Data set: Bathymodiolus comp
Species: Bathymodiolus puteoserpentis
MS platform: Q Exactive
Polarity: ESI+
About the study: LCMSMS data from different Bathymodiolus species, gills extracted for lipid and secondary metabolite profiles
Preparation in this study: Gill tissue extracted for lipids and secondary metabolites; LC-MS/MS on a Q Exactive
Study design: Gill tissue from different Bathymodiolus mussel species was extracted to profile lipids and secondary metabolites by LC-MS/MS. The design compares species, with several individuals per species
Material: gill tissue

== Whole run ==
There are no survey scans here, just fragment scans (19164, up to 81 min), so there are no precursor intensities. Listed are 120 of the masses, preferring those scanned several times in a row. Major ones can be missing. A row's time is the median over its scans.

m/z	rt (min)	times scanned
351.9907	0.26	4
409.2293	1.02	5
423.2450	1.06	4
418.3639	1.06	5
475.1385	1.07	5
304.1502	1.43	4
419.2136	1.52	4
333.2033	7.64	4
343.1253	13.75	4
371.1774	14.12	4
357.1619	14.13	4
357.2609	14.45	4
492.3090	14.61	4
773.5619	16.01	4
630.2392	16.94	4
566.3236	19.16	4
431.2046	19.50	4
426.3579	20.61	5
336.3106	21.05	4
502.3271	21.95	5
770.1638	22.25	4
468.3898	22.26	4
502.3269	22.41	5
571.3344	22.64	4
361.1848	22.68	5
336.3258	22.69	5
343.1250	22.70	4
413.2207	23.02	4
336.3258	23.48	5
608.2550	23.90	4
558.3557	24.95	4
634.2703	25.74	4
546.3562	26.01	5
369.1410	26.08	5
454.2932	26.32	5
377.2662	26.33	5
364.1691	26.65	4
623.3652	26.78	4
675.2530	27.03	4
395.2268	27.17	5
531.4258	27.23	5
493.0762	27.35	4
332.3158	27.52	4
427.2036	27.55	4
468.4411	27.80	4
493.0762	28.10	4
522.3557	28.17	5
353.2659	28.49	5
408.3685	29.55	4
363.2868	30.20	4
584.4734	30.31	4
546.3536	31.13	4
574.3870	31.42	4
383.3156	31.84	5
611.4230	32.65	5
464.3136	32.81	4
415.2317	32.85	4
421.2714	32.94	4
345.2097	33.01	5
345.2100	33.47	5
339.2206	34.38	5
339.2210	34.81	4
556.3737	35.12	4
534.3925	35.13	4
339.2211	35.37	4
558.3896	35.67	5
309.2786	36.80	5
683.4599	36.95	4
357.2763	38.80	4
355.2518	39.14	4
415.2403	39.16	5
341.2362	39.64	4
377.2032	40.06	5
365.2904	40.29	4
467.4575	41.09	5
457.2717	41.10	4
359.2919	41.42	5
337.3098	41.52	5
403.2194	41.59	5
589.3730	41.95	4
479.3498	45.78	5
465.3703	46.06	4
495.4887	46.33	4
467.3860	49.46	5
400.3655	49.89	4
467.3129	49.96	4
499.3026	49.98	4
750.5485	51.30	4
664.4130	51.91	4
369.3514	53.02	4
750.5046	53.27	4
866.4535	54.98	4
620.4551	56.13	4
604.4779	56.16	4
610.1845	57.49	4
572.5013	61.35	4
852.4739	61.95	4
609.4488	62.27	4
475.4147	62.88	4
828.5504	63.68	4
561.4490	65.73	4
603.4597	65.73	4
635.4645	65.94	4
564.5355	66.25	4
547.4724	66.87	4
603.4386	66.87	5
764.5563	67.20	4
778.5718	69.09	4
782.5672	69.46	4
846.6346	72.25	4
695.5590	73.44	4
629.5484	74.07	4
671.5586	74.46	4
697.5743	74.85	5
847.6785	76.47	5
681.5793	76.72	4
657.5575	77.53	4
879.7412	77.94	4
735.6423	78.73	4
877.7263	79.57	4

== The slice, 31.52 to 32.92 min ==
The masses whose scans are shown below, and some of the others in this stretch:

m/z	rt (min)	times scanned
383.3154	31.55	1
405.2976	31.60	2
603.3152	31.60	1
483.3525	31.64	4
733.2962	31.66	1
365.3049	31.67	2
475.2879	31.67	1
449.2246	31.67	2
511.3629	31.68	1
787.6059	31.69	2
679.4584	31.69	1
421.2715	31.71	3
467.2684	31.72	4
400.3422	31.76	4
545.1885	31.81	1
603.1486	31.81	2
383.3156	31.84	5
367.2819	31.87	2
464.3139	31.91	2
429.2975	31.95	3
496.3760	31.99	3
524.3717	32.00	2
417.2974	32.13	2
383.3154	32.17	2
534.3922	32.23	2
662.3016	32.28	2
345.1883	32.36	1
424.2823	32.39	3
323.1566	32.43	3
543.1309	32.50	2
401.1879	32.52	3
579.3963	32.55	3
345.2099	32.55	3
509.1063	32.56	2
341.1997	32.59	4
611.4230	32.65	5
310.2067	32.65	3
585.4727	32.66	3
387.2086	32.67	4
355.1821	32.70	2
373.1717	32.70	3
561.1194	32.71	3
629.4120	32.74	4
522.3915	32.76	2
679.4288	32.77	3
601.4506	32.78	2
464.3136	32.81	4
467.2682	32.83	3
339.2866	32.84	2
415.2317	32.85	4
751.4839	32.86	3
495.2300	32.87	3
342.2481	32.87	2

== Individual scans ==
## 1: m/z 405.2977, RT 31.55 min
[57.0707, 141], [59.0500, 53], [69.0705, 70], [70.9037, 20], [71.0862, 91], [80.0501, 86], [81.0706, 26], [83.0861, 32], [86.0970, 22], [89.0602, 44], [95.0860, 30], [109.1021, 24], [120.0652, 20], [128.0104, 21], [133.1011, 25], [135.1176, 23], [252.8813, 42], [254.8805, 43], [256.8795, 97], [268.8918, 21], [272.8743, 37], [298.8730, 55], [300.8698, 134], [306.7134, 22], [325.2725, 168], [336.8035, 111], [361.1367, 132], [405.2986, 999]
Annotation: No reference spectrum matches. No formula scored well. Fragments with one fitting formula: 135.1176 C10H15+, 133.1011 C10H13+, 109.1021 C8H13+, 95.0860 C7H11+, 89.0602 C4H9O2+, 86.0970 C5H12N+, 83.0861 C6H11+, 81.0706 C6H9+, 80.0501 C5H6N+, 71.0862 C5H11+, 69.0705 C5H9+.

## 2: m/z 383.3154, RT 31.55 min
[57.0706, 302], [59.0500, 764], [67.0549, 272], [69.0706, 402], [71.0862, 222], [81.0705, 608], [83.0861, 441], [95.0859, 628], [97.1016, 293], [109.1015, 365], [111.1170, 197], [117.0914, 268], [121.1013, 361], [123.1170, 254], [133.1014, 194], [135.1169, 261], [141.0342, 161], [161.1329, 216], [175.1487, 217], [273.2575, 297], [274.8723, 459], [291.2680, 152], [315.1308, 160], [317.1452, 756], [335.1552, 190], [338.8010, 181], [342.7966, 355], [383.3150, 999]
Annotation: Tentatively the lipid MG 20:2 (C23H42O4, [M+H]+). Estimated probability 0.64.
Fragment ions: 57.0706 C4H9+; 59.0500 C3H7O+; 67.0549 C5H7+; 69.0706 C5H9+; 71.0862 C5H11+; 81.0705 C6H9+; 83.0861 C6H11+; 95.0859 C7H11+; 97.1016 C7H13+; 109.1015 C8H13+; 111.1170 C8H15+; 117.0914 C6H13O2+; 121.1013 C9H13+; 123.1170 C9H15+; 133.1014 C10H13+; 135.1169 C10H15+; 161.1329 C12H17+; 175.1487 C13H19+; 383.3150 C23H43O4+ (precursor)

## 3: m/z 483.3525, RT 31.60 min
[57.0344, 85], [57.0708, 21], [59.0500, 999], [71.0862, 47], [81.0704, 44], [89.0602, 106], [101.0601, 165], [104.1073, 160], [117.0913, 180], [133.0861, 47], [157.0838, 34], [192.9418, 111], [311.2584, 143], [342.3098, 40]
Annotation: Ion C24H51O9+, likely [M+H]+ of C24H50O9; structure open. Estimated probability 0.84.
Fragment ions: 57.0344 C3H5O+; 59.0500 C3H7O+; 71.0862 C5H11+; 81.0704 C6H9+; 89.0602 C4H9O2+; 101.0601 C5H9O2+; 117.0913 C6H13O2+; 133.0861 C6H13O3+

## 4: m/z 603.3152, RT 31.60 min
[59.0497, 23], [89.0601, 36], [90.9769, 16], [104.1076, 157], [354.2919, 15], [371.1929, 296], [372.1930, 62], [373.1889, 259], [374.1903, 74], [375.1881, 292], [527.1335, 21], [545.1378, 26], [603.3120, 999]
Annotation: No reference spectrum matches. No formula scored well. Fragments with one fitting formula: 104.1076 C5H14NO+, 89.0601 C4H9O2+, 59.0497 C3H7O+.

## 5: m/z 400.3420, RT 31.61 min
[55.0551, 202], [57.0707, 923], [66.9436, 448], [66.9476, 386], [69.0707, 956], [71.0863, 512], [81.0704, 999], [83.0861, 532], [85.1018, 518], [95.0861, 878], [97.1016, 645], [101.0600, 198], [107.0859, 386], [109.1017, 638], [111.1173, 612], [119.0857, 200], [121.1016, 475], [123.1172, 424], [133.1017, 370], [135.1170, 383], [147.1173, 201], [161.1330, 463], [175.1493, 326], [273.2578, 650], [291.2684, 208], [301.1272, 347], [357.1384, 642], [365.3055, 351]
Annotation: Ion C23H46NO4+, likely [M+NH4]+ of C23H42O4; structure open. Estimated probability 0.98. Class: Glycerolipids.
Fragment ions: 55.0551 C4H7+; 57.0707 C4H9+; 69.0707 C5H9+; 71.0863 C5H11+; 81.0704 C6H9+; 83.0861 C6H11+; 85.1018 C6H13+; 95.0861 C7H11+; 97.1016 C7H13+; 101.0600 C5H9O2+; 107.0859 C8H11+; 109.1017 C8H13+; 111.1173 C8H15+; 119.0857 C9H11+; 121.1016 C9H13+; 123.1172 C9H15+; 133.1017 C10H13+; 135.1170 C10H15+; 147.1173 C11H15+; 161.1330 C12H17+; 175.1493 C13H19+; 273.2578 C20H33+; 291.2684 C20H35O+; 365.3055 C23H41O3+

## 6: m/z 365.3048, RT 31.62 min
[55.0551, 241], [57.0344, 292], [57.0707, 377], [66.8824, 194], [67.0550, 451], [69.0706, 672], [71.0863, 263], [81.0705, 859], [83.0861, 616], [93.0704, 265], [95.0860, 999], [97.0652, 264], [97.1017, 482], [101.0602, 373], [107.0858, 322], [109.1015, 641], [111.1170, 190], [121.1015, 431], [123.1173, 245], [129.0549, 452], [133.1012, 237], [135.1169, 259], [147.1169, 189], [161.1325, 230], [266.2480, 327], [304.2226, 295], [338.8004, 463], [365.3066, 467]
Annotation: Composition C23H41O3+; not identified further. Estimated probability 0.99. Class: Glycerolipids.
Fragment ions: 55.0551 C4H7+; 57.0344 C3H5O+; 57.0707 C4H9+; 67.0550 C5H7+; 69.0706 C5H9+; 71.0863 C5H11+; 81.0705 C6H9+; 83.0861 C6H11+; 93.0704 C7H9+; 95.0860 C7H11+; 97.0652 C6H9O+; 97.1017 C7H13+; 101.0602 C5H9O2+; 107.0858 C8H11+; 109.1015 C8H13+; 111.1170 C8H15+; 121.1015 C9H13+; 123.1173 C9H15+; 129.0549 C6H9O3+; 133.1012 C10H13+; 135.1169 C10H15+; 147.1169 C11H15+; 161.1325 C12H17+; 365.3066 C23H41O3+ (precursor)

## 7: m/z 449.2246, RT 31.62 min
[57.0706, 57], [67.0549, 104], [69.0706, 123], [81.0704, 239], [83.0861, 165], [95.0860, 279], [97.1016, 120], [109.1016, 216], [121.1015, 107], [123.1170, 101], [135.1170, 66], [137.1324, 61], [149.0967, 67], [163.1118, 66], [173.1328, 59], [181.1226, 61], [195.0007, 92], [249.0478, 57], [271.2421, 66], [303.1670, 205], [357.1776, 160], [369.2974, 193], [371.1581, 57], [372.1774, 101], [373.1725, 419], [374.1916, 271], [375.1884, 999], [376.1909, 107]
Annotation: Best ion formula, uncertain: C18H33N4O9+. The call may need more than this one scan. Estimated probability 0.56.
Fragment ions: 57.0706 C4H9+; 67.0549 C5H7+; 69.0706 C5H9+; 81.0704 C6H9+; 83.0861 C6H11+; 95.0860 C7H11+; 97.1016 C7H13+; 109.1016 C8H13+; 121.1015 C9H13+; 123.1170 C9H15+; 135.1170 C10H15+; 137.1324 C10H17+; 149.0967 C10H13O+; 163.1118 C11H15O+; 173.1328 C13H17+; 181.1226 C11H17O2+; 249.0478 C6H9N4O7+; 303.1670 C12H23N4O5+; 357.1776 C15H25N4O6+; 371.1581 C15H23N4O7+; 372.1774 C16H26N3O7+; 373.1725 C15H25N4O7+; 375.1884 C15H27N4O7+

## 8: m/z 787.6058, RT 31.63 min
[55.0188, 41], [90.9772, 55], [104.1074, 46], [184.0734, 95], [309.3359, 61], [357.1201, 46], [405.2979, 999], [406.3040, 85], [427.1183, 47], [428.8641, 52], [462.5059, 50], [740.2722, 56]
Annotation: Probably MG 20:2, C23H42O4, as [2M+Na]+. Another ion of the same compound would help confirm this. Estimated probability 0.77.
Fragment ions: 55.0188 C3H3O+; 405.2979 C23H42NaO4+

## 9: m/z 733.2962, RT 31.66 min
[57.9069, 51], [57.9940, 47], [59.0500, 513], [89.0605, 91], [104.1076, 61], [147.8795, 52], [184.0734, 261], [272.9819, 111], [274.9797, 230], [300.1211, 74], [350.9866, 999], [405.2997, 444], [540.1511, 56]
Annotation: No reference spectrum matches. No formula scored well. Fragments with one fitting formula: 104.1076 C5H14NO+, 89.0605 C4H9O2+.

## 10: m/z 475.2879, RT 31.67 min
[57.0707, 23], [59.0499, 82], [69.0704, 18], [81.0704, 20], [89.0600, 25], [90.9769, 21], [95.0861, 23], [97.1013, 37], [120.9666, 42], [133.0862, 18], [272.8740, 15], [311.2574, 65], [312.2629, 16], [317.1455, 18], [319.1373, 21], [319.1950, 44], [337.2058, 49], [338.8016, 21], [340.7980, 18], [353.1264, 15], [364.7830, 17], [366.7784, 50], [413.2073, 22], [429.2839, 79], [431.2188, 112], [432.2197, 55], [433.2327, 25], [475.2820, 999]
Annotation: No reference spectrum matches. No formula scored well. Precursor loses CH2O2 to 429.2839. Fragments with one fitting formula: 133.0862 C6H13O3+, 97.1013 C7H13+, 95.0861 C7H11+, 89.0600 C4H9O2+, 81.0704 C6H9+, 69.0704 C5H9+, 59.0499 C3H7O+.

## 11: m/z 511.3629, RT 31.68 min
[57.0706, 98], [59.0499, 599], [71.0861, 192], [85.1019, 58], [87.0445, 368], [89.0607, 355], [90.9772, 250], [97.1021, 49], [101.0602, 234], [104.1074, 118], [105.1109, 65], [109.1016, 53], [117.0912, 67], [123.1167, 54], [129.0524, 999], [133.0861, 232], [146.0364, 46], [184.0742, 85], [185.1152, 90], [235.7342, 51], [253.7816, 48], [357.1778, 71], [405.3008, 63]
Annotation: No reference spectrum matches. No formula scored well. Fragments with one fitting formula: 133.0861 C6H13O3+, 123.1167 C9H15+, 117.0912 C6H13O2+, 109.1016 C8H13+, 104.1074 C5H14NO+, 101.0602 C5H9O2+, 87.0445 C4H7O2+, 85.1019 C6H13+, 71.0861 C5H11+, 59.0499 C3H7O+, 57.0706 C4H9+.

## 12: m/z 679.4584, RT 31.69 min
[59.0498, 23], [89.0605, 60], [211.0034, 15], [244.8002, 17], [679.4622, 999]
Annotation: Tentatively PPG (11), CC(O)COC(C)COC(C)COC(C)COC(C)COC(C)COC(C)COC(C)COC(C)COC(C)COC(C)CO or a related isomer (C33H68O12, [M+Na]+). Another ion of the same compound would help confirm this. Estimated probability 0.55.
Fragment ions: 59.0498 C3H7O+; 89.0605 C4H9O2+; 679.4622 C33H68NaO12+ (precursor)

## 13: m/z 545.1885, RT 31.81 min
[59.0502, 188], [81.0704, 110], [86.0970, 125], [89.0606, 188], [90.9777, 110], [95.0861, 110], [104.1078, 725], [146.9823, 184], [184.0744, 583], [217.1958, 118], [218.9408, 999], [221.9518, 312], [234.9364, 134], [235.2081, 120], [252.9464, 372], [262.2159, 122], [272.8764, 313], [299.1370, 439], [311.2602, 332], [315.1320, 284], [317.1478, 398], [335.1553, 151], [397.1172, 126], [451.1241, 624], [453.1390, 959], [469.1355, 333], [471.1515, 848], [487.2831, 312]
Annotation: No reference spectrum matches. No formula scored well. Fragments with one fitting formula: 104.1078 C5H14NO+, 95.0861 C7H11+, 89.0606 C4H9O2+, 86.0970 C5H12N+, 81.0704 C6H9+.

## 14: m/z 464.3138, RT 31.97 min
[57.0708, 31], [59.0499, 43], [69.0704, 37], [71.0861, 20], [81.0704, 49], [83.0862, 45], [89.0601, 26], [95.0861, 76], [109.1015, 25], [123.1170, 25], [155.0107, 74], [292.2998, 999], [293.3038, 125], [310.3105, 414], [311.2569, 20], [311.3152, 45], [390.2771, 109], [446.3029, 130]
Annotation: Ion C23H47NO6P+, likely [M+H]+ of C23H46NO6P; structure open. Estimated probability 0.96.
Candidates for C23H46NO6P [M+H]+, with the chance of each: 0.13 CCCCCC=CCC=CCCCCCCCCNCCOP(=O)(O)OCC(O)CO (in silico); 0.87 other
Fragment ions: 59.0499 C3H7O+; 81.0704 C6H9+; 83.0862 C6H11+; 95.0861 C7H11+; 155.0107 C3H8O5P+; 292.2998 C20H38N+; 310.3105 C20H40NO+; 390.2771 C20H41NO4P+; 446.3029 C23H45NO5P+

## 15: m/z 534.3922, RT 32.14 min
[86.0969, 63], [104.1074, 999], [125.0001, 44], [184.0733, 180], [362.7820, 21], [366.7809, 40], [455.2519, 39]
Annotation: Composition C28H57NO6P+; not identified further. Estimated probability 0.99. Class: Glycerophospholipids.
Fragment ions: 86.0969 C5H12N+; 104.1074 C5H14NO+; 125.0001 C2H6O4P+; 184.0733 C5H15NO4P+

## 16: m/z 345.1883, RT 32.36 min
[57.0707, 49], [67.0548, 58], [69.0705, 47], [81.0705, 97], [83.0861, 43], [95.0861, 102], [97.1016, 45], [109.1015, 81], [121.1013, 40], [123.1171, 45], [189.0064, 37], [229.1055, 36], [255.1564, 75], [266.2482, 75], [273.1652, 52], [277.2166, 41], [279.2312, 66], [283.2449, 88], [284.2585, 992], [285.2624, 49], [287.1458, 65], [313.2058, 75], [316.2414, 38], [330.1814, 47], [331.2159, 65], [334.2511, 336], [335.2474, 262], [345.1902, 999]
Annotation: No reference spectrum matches. No formula scored well. Fragments with one fitting formula: 109.1015 C8H13+, 95.0861 C7H11+, 81.0705 C6H9+, 67.0548 C5H7+.

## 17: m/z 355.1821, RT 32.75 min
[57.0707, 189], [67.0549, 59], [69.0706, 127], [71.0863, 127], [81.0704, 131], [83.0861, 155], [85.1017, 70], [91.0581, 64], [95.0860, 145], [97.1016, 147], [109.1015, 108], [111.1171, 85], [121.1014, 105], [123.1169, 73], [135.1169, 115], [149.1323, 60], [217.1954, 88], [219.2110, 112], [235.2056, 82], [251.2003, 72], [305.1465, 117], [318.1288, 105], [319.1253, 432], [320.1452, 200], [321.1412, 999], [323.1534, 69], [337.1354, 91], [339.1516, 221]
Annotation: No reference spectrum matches. No formula scored well. Precursor loses H2O + NH3 to 320.1452. Fragments with one fitting formula: 135.1169 C10H15+, 123.1169 C9H15+, 121.1014 C9H13+, 111.1171 C8H15+, 109.1015 C8H13+, 97.1016 C7H13+, 95.0860 C7H11+, 85.1017 C6H13+, 83.0861 C6H11+, 81.0704 C6H9+, 71.0863 C5H11+, 69.0706 C5H9+, 67.0549 C5H7+, 57.0707 C4H9+.

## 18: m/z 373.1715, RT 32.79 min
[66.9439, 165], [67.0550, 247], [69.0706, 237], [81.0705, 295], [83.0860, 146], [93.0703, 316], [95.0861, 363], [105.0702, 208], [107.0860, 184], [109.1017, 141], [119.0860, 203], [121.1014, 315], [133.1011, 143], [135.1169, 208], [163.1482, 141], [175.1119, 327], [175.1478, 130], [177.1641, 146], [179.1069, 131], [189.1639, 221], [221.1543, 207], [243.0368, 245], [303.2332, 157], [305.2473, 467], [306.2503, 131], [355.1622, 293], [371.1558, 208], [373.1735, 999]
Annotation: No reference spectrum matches. No formula scored well. Precursor loses H2O to 355.1622. Fragments with one fitting formula: 163.1482 C12H19+, 135.1169 C10H15+, 133.1011 C10H13+, 121.1014 C9H13+, 119.0860 C9H11+, 109.1017 C8H13+, 107.0860 C8H11+, 105.0702 C8H9+, 95.0861 C7H11+, 93.0703 C7H9+, 83.0860 C6H11+, 81.0705 C6H9+, 69.0706 C5H9+, 67.0550 C5H7+.

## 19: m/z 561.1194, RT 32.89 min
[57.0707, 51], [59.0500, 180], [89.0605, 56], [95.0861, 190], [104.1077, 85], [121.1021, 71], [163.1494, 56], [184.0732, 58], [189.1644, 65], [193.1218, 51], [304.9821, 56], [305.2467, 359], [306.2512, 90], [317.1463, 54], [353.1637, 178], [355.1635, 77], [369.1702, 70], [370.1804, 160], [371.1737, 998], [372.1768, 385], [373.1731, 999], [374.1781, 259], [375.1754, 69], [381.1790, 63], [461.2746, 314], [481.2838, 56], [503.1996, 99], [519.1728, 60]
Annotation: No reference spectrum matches. No formula scored well. Fragments with one fitting formula: 121.1021 C9H13+, 104.1077 C5H14NO+, 95.0861 C7H11+, 89.0605 C4H9O2+, 57.0707 C4H9+.

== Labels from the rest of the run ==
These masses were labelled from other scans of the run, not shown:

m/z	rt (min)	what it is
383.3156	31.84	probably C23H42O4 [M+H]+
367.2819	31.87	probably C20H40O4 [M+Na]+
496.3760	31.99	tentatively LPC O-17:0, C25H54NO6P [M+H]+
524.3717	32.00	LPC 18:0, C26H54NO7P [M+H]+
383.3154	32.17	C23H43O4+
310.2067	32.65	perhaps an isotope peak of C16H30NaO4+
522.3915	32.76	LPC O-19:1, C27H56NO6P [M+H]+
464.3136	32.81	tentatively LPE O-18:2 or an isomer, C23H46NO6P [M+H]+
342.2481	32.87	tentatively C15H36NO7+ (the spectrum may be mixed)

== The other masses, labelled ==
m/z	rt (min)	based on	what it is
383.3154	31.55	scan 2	tentatively MG 20:2, C23H42O4 [M+H]+
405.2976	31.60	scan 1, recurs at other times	not assigned (perhaps background, or a peak's tail)
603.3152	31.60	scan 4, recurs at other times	not assigned (perhaps background, or a peak's tail)
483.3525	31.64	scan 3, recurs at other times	probably C24H50O9 [M+H]+ (perhaps background, or a peak's tail)
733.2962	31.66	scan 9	not assigned
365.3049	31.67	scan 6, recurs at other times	C23H41O3+ (perhaps background, or a peak's tail)
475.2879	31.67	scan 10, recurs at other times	not assigned (perhaps background, or a peak's tail)
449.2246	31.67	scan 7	tentatively C18H33N4O9+
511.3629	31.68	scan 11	not assigned
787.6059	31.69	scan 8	likely MG 20:2, C23H42O4 [2M+Na]+
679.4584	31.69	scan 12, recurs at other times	tentatively PPG (11) or an isomer, C33H68O12 [M+Na]+, usually a lab contaminant (perhaps background, or a peak's tail)
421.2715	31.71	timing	probably [M+K]+ of the molecule that gives 787.6059 (likely MG 20:2)
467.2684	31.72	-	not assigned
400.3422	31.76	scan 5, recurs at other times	probably C23H42O4 [M+NH4]+ (perhaps background, or a peak's tail)
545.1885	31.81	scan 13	not assigned
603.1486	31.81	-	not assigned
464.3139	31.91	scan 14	probably C23H46NO6P [M+H]+
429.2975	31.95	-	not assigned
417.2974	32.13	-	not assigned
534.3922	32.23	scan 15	C28H57NO6P+
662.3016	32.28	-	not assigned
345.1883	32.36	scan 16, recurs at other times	not assigned (perhaps background, or a peak's tail)
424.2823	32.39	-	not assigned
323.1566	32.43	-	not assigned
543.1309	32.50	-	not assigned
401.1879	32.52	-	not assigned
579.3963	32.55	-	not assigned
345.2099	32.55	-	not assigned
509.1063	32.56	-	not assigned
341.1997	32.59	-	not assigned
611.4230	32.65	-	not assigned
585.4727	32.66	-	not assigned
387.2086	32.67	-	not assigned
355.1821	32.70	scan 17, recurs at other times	not assigned (perhaps background, or a peak's tail)
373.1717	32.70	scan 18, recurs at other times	not assigned (perhaps background, or a peak's tail)
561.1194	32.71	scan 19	not assigned
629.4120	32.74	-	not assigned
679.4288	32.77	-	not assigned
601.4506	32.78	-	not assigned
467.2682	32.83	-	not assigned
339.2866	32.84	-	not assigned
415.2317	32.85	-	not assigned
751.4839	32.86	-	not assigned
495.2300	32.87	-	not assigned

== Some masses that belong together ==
- At 31.69 min, 2 masses probably come from one molecule, likely MG 20:2 (C23H42O4): 787.6059 [2M+Na]+ and 421.2715 [M+K]+.